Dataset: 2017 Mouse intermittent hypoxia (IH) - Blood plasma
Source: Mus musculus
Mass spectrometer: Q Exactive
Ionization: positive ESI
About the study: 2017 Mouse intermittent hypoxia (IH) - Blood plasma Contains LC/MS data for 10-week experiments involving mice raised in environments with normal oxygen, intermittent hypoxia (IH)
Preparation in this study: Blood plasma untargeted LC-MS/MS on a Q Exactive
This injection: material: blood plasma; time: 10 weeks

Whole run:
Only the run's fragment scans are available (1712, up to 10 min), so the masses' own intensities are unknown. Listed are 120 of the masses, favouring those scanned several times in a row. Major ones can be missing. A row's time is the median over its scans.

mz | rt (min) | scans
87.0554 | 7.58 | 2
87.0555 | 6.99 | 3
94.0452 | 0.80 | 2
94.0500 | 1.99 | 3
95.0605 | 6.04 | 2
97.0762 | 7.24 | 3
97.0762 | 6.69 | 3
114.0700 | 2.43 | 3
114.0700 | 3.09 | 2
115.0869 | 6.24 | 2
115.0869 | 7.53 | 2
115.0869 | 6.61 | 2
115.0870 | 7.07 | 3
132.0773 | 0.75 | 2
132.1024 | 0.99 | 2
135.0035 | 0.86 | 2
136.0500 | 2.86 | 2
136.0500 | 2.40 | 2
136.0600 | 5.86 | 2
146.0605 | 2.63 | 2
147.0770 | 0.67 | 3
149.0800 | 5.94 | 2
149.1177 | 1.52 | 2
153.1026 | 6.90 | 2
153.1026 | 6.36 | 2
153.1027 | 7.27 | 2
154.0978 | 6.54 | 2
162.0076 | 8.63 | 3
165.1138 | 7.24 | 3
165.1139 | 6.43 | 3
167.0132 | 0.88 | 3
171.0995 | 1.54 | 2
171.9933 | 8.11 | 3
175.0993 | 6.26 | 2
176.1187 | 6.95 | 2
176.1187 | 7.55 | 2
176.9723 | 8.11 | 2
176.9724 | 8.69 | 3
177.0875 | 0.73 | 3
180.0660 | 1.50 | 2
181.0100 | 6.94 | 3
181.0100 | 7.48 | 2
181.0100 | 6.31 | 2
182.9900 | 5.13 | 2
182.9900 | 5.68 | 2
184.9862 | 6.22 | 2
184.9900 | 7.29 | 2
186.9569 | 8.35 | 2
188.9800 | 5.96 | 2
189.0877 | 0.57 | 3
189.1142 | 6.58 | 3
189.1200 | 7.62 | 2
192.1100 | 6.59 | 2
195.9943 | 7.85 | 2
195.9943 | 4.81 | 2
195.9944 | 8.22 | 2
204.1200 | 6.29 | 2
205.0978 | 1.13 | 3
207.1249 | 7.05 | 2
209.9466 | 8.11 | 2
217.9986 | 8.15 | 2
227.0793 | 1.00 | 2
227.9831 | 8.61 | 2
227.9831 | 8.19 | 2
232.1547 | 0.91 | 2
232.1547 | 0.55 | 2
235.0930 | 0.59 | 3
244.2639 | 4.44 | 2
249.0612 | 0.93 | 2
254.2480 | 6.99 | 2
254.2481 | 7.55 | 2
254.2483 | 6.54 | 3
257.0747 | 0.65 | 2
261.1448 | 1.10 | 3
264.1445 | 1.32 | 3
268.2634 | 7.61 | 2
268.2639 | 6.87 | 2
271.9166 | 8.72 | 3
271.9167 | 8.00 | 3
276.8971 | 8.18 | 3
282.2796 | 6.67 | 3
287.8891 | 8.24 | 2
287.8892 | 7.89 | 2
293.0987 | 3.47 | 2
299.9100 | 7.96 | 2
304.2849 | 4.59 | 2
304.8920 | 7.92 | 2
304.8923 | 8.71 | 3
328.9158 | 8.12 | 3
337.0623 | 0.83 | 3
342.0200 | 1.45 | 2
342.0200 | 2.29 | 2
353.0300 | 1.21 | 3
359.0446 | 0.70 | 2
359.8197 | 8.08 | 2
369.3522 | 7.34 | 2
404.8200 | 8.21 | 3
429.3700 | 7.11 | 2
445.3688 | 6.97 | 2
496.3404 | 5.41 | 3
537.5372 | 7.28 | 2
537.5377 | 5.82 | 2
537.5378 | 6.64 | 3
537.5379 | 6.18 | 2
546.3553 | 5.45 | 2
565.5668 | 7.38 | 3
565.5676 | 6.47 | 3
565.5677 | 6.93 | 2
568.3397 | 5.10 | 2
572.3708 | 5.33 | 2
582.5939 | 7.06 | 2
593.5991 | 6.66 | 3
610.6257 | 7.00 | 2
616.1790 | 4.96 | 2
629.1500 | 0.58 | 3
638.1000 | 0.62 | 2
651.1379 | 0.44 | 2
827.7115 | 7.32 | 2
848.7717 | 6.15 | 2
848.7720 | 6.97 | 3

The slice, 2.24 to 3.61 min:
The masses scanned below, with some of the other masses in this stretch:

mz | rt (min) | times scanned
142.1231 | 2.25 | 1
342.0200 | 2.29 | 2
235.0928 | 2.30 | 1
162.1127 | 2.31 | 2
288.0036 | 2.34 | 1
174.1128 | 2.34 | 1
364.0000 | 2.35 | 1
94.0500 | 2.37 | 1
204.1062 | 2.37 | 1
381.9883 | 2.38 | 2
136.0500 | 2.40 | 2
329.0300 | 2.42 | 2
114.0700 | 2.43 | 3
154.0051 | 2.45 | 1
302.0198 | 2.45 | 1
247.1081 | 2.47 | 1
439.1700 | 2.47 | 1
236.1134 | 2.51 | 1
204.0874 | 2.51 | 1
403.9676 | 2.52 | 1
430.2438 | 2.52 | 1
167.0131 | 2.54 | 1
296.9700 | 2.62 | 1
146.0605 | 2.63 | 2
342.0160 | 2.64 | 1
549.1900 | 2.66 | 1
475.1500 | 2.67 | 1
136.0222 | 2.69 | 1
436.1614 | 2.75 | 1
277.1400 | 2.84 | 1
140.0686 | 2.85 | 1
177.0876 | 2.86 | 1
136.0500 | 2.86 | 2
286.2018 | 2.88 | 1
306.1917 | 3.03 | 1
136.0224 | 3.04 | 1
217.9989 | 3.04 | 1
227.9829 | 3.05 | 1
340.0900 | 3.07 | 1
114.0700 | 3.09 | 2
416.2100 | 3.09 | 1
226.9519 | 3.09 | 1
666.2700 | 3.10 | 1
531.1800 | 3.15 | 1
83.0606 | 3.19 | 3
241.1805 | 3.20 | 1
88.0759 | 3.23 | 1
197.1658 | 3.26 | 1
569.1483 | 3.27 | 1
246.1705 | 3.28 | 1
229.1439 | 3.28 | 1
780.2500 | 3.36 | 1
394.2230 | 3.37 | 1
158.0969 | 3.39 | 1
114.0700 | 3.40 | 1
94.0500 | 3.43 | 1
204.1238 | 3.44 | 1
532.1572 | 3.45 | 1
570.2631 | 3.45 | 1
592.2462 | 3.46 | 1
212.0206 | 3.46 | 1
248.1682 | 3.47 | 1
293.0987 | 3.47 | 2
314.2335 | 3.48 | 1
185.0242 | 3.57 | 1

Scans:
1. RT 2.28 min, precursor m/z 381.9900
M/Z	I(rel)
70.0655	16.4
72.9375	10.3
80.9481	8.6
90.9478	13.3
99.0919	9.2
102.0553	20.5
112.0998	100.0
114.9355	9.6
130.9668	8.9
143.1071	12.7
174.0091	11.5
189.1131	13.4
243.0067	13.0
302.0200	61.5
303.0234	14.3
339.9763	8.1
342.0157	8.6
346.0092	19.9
Low-mass fragments fit 143.1071 C8H15O2+, 102.0553 C4H8NO2+, 99.0919 C5H11N2+, 70.0655 C4H8N+.

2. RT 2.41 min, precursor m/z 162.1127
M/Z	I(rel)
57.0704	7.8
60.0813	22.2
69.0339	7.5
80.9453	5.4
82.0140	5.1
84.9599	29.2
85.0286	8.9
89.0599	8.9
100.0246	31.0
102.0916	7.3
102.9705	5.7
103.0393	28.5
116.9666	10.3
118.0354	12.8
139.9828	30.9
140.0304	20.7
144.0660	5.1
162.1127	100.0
The ion is C7H16NO3+.

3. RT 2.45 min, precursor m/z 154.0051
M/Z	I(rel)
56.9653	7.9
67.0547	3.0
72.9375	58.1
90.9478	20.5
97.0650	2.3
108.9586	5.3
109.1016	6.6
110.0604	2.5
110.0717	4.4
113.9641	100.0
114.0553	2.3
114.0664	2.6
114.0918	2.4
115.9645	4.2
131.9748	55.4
Reads as inorganic or metal-containing ion.

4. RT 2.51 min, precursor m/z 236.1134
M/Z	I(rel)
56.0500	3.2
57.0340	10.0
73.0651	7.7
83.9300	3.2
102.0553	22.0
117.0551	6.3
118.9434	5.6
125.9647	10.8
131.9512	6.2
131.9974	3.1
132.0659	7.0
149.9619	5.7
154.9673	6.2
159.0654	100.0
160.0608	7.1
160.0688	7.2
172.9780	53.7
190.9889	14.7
The ion is C9H18NO6+.
Peak assignments: 57.0340 = C3H5O+ | 73.0651 = C4H9O+ | 117.0551 = C5H9O3+ | 159.0654 = C7H11O4+ (loss of C2H7NO2) | 160.0608 = C6H10NO4+ (loss of C3H8O2)

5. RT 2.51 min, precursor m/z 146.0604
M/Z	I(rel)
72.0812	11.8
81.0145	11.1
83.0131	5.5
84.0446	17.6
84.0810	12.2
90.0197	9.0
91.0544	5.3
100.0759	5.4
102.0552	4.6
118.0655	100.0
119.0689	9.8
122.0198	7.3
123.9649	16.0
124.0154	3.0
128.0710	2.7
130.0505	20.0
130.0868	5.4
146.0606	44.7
The ion is C9H8NO+.
Peak assignments: 91.0544 = C7H7+ (loss of C2HNO) | 118.0655 = C8H8N+ (loss of CO) | 146.0606 = precursor

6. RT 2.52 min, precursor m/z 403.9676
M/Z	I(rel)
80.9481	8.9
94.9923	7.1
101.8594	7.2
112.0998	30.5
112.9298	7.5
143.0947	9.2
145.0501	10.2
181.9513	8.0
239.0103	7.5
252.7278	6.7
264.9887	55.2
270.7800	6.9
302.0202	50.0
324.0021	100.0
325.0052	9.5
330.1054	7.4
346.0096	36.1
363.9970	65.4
Precursor loses HPO3 to 324.0021. Low-mass fragments fit 145.0501 C6H9O4+.

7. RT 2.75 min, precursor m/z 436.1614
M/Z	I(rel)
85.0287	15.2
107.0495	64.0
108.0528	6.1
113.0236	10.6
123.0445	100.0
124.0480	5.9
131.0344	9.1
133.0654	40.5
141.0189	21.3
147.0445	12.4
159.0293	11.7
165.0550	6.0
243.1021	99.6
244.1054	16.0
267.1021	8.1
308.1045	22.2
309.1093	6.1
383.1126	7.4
Ion C21H26NO9+, likely [M+NH4]+ of C21H22O9; structure open. Class: Isoflavonoids.
Candidates for C21H22O9 [M+NH4]+, with the chance of each: Equol 7-O-glucuronide, O=C(O)C1OC(Oc2ccc3c(c2)OCC(c2ccc(O)cc2)C3)C(O)C(O)C1O: 0.27 | Equol 4'-O-glucuronide, O=C(O)C1OC(Oc2ccc(C3COc4cc(O)ccc4C3)cc2)C(O)C(O)C1O: 0.09 | something else: 0.64
Peak assignments: 85.0287 = C4H5O2+ | 107.0495 = C7H7O+ | 113.0236 = C5H5O3+ | 123.0445 = C7H7O2+ | 131.0344 = C5H7O4+ | 133.0654 = C9H9O+ | 141.0189 = C6H5O4+ | 147.0445 = C9H7O2+ | 159.0293 = C6H7O5+ | 165.0550 = C9H9O3+ | 243.1021 = C15H15O3+ | 267.1021 = C17H15O3+ | 308.1045 = C19H16O4+• | 383.1126 = C21H19O7+ (loss of 2 H2O + NH3)

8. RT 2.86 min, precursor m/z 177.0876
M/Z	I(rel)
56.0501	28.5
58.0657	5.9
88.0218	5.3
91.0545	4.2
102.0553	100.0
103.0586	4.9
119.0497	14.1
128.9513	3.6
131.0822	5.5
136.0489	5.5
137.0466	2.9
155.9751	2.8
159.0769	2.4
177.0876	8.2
Ion C6H13N2O4+, likely [M+H]+ of C6H12N2O4; structure open. Class: Carboxylic acids and derivatives.
Candidates for C6H12N2O4 [M+H]+, with the chance of each: Ethylenediaminediacetic acid, O=C(O)CNCCNCC(=O)O: 0.41 | 2-[2-aminoethyl(carboxymethyl)amino]acetic acid, NCCN(CC(=O)O)CC(=O)O: 0.11 | something else: 0.48
Peak assignments: 56.0501 = C3H6N+ | 58.0657 = C3H8N+ | 102.0553 = C4H8NO2+ (loss of C2H5NO2) | 131.0822 = C5H11N2O2+ (loss of CH2O2) | 177.0876 = precursor

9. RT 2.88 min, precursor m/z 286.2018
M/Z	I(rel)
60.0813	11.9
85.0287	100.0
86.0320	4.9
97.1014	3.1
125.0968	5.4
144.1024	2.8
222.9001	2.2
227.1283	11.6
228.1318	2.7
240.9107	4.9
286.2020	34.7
The ion is C15H28NO4+. Class: Fatty Acyls.
Peak assignments: 60.0813 = C3H10N+ | 85.0287 = C4H5O2+ | 125.0968 = C8H13O+ | 227.1283 = C12H19O4+ (loss of C3H9N) | 286.2020 = precursor

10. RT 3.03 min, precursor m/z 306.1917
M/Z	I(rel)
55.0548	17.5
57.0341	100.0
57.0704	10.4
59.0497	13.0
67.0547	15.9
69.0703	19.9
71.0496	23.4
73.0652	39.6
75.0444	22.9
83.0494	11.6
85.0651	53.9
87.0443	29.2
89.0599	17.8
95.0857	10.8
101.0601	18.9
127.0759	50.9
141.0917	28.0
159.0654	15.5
Ion C14H28NO6+, likely [M+NH4]+ of C14H24O6; structure open.
Candidates for C14H24O6 [M+NH4]+, with the chance of each: CC(COCC1CO1)(COCC1CO1)COCC1CO1: 0.45 | CCC(COCC1CO1)(COCC1CO1)OCC1CO1: 0.06 | C(CC1CO1)OCC(COCC1CO1)COCC1CO1: 0.06 | 2-[2,2-bis(oxiran-2-ylmethoxymethyl)butoxy]oxirane, CCC(COCC1CO1)(COCC1CO1)COC1CO1: 0.04 | something else: 0.39
Peak assignments: 55.0548 = C4H7+ | 57.0341 = C3H5O+ | 57.0704 = C4H9+ | 59.0497 = C3H7O+ | 67.0547 = C5H7+ | 69.0703 = C5H9+ | 71.0496 = C4H7O+ | 73.0652 = C4H9O+ | 75.0444 = C3H7O2+ | 83.0494 = C5H7O+ | 85.0651 = C5H9O+ | 87.0443 = C4H7O2+ | 89.0599 = C4H9O2+ | 95.0857 = C7H11+ | 101.0601 = C5H9O2+ | 127.0759 = C7H11O2+ | 141.0917 = C8H13O2+ | 159.0654 = C7H11O4+

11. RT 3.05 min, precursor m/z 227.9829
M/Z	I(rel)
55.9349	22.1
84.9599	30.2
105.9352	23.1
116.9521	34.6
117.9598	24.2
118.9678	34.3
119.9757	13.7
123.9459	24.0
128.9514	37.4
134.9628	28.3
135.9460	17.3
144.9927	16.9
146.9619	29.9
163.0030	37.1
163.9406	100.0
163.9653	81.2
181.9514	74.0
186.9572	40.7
Reads as inorganic or metal-containing ion.

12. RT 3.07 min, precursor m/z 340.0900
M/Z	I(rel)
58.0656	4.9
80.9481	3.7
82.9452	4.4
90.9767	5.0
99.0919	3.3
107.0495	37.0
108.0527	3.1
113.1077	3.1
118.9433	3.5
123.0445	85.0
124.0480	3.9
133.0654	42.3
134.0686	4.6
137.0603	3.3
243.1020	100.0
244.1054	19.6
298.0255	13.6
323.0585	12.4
Low-mass fragments fit 123.0445 C7H7O2+, 107.0495 C7H7O+.

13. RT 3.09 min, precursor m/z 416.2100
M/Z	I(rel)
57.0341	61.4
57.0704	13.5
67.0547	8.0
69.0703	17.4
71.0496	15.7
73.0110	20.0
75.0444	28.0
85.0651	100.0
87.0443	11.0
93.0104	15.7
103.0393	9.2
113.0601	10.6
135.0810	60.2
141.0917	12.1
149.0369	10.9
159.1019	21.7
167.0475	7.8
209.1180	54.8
Low-mass fragments fit 159.1019 C8H15O3+, 141.0917 C8H13O2+, 135.0810 C9H11O+, 113.0601 C6H9O2+, 103.0393 C4H7O3+, 87.0443 C4H7O2+, 85.0651 C5H9O+, 75.0444 C3H7O2+, 71.0496 C4H7O+, 69.0703 C5H9+, 67.0547 C5H7+, 57.0704 C4H9+, 57.0341 C3H5O+.

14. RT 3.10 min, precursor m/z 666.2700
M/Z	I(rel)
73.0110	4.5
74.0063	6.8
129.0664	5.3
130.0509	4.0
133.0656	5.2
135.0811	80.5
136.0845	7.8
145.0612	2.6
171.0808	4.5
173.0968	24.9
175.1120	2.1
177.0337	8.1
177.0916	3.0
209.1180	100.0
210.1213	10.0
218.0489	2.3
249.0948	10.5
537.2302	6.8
Low-mass fragments fit 135.0811 C9H11O+, 129.0664 C5H9N2O2+.

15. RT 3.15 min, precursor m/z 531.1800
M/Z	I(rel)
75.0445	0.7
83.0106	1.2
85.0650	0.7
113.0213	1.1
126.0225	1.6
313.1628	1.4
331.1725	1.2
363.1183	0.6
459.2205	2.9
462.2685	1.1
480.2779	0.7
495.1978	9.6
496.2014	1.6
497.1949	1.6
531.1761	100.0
Low-mass fragments fit 85.0650 C5H9O+, 75.0445 C3H7O2+.

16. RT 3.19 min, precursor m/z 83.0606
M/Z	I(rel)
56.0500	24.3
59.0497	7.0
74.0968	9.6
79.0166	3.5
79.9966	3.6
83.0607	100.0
Ion C4H7N2+, likely [M+H]+ of C4H6N2; structure open. Class: Azoles.
Candidates for C4H6N2 [M+H]+, with the chance of each: Fomepizole, Cc1cn[nH]c1: 0.39 | 1-Methylimidazole, Cn1ccnc1: 0.08 | 4-methylimidazole, Cc1cnc[nH]1: 0.06 | something else: 0.47
Peak assignments: 56.0500 = C3H6N+ (loss of HCN) | 83.0607 = precursor

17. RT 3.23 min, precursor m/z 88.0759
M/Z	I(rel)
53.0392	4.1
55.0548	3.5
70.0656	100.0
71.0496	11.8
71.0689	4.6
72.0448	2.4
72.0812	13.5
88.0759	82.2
Ion C4H10NO+, likely [M+H]+ of C4H9NO; structure open.
Candidates for C4H9NO [M+H]+, with the chance of each: 2-(1-Aziridinyl)ethanol, OCCN1CC1: 0.12 | butanal oxime, CCCC=NO: 0.05 | something else: 0.83
Peak assignments: 53.0392 = C4H5+ (loss of H2O + NH3) | 70.0656 = C4H8N+ (loss of H2O) | 71.0496 = C4H7O+ (loss of NH3) | 88.0759 = precursor

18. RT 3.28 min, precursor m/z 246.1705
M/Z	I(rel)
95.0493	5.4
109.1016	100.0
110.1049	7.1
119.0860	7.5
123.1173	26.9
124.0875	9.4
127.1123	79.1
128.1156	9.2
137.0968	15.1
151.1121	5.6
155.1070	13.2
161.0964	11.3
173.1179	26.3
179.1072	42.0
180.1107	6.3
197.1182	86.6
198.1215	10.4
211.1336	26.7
The ion is C12H24NO4+. Class: Keto acids and derivatives.
Peak assignments: 95.0493 = C6H7O+ | 109.1016 = C8H13+ | 119.0860 = C9H11+ | 123.1173 = C9H15+ | 127.1123 = C8H15O+ | 137.0968 = C9H13O+ | 151.1121 = C10H15O+ | 155.1070 = C9H15O2+ (loss of C3H9NO2) | 161.0964 = C11H13O+ | 173.1179 = C9H17O3+ (loss of C3H7NO) | 179.1072 = C11H15O2+ | 197.1182 = C11H17O3+ | 211.1336 = C12H19O3+ (loss of H2O + NH3)

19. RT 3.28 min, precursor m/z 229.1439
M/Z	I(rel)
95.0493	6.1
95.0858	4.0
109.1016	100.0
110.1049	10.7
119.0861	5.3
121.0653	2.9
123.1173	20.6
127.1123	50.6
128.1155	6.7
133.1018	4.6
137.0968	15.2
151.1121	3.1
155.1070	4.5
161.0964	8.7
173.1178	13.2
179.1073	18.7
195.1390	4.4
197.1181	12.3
Ion C12H21O4+, likely [M+H]+ of C12H20O4; structure open. Class: Keto acids and derivatives.
Peak assignments: 95.0493 = C6H7O+ | 109.1016 = C8H13+ | 119.0861 = C9H11+ | 123.1173 = C9H15+ | 127.1123 = C8H15O+ | 133.1018 = C10H13+ | 137.0968 = C9H13O+ (loss of C3H8O3) | 155.1070 = C9H15O2+ (loss of C3H6O2) | 161.0964 = C11H13O+ | 173.1178 = C9H17O3+ (loss of C3H4O) | 179.1073 = C11H15O2+ | 197.1181 = C11H17O3+ (loss of CH4O)

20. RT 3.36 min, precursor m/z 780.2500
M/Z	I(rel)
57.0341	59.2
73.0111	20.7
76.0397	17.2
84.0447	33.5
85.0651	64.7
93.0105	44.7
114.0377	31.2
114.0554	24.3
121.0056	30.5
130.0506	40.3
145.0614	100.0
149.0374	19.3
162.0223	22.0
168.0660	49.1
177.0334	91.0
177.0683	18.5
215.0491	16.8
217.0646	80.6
Low-mass fragments fit 168.0660 C8H10NO3+, 145.0614 C5H9N2O3+, 130.0506 C5H8NO3+, 114.0554 C5H8NO2+, 85.0651 C5H9O+, 84.0447 C4H6NO+, 76.0397 C2H6NO2+, 57.0341 C3H5O+.

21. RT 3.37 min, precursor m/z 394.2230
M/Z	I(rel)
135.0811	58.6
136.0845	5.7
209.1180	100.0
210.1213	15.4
C21H28O6, [M+NH4]+: Bisphenol A bis(2,3-dihydroxypropyl) ether or an isomer (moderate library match). CC(C)(c1ccc(OCC(O)CO)cc1)c1ccc(OCC(O)CO)cc1. Compound class: Benzenoids > Benzene and substituted derivatives.
Peak assignments: 135.0811 = C9H11O+ | 209.1180 = C12H17O3+

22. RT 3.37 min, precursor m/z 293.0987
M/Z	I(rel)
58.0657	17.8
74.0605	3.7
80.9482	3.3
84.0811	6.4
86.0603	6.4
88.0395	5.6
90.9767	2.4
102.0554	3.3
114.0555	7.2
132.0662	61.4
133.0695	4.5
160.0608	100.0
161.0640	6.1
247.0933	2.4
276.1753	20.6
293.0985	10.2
C10H16N2O8, seen as [M+H]+. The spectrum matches EDTA, O=C(O)CN(CCN(CC(=O)O)CC(=O)O)CC(=O)O (MSI level 2). Belongs to Carboxylic acids and derivatives.
Peak assignments: 74.0605 = C3H8NO+ | 86.0603 = C4H8NO+ | 88.0395 = C3H6NO2+ | 102.0554 = C4H8NO2+ | 114.0555 = C5H8NO2+ | 132.0662 = C5H10NO3+ | 160.0608 = C6H10NO4+ from *CCN(CC(=O)O)CC(=O)O | 247.0933 = C9H15N2O6+ (loss of CH2O2) | 293.0985 = precursor

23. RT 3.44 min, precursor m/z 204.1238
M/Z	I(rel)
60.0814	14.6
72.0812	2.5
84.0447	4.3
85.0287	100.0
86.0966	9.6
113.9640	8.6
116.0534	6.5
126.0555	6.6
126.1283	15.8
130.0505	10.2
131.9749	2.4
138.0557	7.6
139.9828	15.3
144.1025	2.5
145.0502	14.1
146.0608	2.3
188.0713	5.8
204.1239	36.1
The ion is C9H18NO4+.
Peak assignments: 60.0814 = C3H10N+ | 84.0447 = C4H6NO+ | 85.0287 = C4H5O2+ | 86.0966 = C5H12N+ | 126.0555 = C6H8NO2+ | 126.1283 = C8H16N+ (loss of CH2O4) | 130.0505 = C5H8NO3+ (loss of C4H10O) | 138.0557 = C7H8NO2+ | 145.0502 = C6H9O4+ (loss of C3H9N) | 204.1239 = precursor

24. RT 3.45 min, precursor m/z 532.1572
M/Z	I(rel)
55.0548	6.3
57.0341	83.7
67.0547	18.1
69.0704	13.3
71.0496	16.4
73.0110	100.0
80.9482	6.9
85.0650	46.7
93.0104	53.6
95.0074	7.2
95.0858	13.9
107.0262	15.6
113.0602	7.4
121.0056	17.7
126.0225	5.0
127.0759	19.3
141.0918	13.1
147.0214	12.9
Low-mass fragments fit 141.0918 C8H13O2+, 127.0759 C7H11O2+, 113.0602 C6H9O2+, 95.0858 C7H11+, 85.0650 C5H9O+, 71.0496 C4H7O+, 69.0704 C5H9+, 67.0547 C5H7+, 57.0341 C3H5O+, 55.0548 C4H7+.

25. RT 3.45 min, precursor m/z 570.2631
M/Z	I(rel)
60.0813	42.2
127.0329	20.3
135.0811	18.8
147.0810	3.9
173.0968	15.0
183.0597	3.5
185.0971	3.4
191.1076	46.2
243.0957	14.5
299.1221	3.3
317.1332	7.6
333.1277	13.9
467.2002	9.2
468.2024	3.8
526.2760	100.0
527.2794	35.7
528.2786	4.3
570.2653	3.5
Low-mass fragments fit 135.0811 C9H11O+, 60.0813 C3H10N+.

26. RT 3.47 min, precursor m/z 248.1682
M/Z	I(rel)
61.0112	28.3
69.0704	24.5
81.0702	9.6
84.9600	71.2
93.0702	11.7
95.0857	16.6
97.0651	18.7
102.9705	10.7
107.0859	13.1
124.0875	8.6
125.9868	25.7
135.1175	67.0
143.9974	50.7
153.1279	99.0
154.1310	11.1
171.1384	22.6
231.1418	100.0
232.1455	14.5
The ion is C12H26NO2S+.
Peak assignments: 61.0112 = C2H5S+ | 69.0704 = C5H9+ | 81.0702 = C6H9+ | 93.0702 = C7H9+ | 95.0857 = C7H11+ | 97.0651 = C6H9O+ | 107.0859 = C8H11+ | 135.1175 = C10H15+ | 153.1279 = C10H17O+ | 171.1384 = C10H19O2+ (loss of C2H7NS) | 231.1418 = C12H23O2S+ (loss of NH3)

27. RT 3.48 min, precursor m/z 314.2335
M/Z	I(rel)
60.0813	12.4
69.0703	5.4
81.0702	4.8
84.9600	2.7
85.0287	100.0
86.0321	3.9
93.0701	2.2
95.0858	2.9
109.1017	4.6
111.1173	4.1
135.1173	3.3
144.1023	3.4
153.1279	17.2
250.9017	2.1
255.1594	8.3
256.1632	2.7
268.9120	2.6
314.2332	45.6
CAR 10:1, C17H31NO4, [M+H]+; acylcarnitine by its class-specific fragments.
Peak assignments: 60.0813 = C3H10N+ | 69.0703 = C5H9+ | 81.0702 = C6H9+ | 85.0287 = C4H5O2+ | 109.1017 = C8H13+ | 111.1173 = C8H15+ | 153.1279 = C10H17O+ | 255.1594 = C14H23O4+ (loss of C3H9N) | 314.2332 = precursor

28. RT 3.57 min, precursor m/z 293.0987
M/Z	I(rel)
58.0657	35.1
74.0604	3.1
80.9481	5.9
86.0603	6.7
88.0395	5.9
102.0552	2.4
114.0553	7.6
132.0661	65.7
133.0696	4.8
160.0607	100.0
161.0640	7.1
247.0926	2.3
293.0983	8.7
EDTA, C10H16N2O8, [M+H]+, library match (level 2). SMILES O=C(O)CN(CCN(CC(=O)O)CC(=O)O)CC(=O)O. Class: Organic acids and derivatives / Carboxylic acids and derivatives.
Peak assignments: 74.0604 = C3H8NO+ | 86.0603 = C4H8NO+ | 88.0395 = C3H6NO2+ | 102.0552 = C4H8NO2+ | 114.0553 = C5H8NO2+ | 132.0661 = C5H10NO3+ | 160.0607 = C6H10NO4+ from *CCN(CC(=O)O)CC(=O)O | 247.0926 = C9H15N2O6+ (loss of CH2O2) | 293.0983 = precursor

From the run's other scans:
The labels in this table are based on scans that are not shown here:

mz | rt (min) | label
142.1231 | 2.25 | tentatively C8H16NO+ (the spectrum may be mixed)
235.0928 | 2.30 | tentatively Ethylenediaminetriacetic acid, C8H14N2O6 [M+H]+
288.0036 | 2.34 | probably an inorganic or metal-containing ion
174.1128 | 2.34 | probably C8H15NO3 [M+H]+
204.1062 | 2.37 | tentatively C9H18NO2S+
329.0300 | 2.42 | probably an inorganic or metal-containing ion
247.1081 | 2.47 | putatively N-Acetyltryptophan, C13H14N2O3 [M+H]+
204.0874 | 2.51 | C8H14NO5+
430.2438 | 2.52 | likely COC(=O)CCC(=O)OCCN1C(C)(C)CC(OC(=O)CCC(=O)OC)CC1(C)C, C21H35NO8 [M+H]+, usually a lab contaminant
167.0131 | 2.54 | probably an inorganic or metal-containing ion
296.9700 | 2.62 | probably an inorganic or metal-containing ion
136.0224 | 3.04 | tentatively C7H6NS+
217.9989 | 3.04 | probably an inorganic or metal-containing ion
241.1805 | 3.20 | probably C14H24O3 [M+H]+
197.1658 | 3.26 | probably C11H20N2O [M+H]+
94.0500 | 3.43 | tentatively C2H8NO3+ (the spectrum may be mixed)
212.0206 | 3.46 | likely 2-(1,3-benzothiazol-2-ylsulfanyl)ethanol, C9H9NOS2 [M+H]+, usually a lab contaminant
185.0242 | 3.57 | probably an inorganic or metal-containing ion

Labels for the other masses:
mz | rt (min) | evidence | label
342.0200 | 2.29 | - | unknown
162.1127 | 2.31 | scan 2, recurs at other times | probably C7H16NO3+ (perhaps background, or a peak's tail)
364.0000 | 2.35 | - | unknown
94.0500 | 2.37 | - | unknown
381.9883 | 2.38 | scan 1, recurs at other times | unknown (perhaps background, or a peak's tail)
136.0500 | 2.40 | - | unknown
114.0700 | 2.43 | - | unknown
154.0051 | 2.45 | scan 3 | probably an inorganic or metal-containing ion
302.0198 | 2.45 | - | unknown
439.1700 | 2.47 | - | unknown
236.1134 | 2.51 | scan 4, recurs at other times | C9H18NO6+ (perhaps background, or a peak's tail)
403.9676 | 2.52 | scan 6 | unknown
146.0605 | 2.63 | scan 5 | C9H8NO+
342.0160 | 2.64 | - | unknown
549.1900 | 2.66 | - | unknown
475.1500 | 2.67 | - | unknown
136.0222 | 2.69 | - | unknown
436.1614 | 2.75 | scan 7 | probably C21H22O9 [M+NH4]+
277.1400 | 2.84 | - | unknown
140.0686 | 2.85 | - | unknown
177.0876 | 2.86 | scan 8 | probably C6H12N2O4 [M+H]+
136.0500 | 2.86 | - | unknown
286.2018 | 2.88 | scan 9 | C15H28NO4+
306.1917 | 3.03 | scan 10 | probably C14H24O6 [M+NH4]+
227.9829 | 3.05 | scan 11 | probably an inorganic or metal-containing ion
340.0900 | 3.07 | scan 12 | unknown
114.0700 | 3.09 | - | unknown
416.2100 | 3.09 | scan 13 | unknown
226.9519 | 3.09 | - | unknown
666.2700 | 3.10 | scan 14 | unknown
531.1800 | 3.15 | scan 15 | unknown
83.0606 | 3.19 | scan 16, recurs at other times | probably C4H6N2 [M+H]+ (perhaps background, or a peak's tail)
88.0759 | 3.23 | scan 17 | probably C4H9NO [M+H]+
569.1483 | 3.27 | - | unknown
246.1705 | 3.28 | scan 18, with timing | probably [M+NH4]+ of the molecule that gives 229.1439 (C12H20O4)
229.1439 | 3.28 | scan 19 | probably C12H20O4 [M+H]+
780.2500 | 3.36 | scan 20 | unknown
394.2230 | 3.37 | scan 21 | tentatively Bisphenol A bis(2,3-dihydroxypropyl) ether or an isomer, C21H28O6 [M+NH4]+, usually a lab contaminant
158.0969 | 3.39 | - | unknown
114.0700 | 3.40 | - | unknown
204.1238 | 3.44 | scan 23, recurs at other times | C9H18NO4+ (perhaps background, or a peak's tail)
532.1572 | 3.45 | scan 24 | unknown
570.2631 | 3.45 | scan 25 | unknown
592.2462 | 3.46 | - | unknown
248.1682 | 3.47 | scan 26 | C12H26NO2S+
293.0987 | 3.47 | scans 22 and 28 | putatively EDTA, C10H16N2O8 [M+H]+, usually a lab contaminant
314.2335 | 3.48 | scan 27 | CAR 10:1, C17H31NO4 [M+H]+

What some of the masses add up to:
- At 3.28 min, 2 masses probably come from one molecule, C12H20O4: 229.1439 [M+H]+ and 246.1705 [M+NH4]+.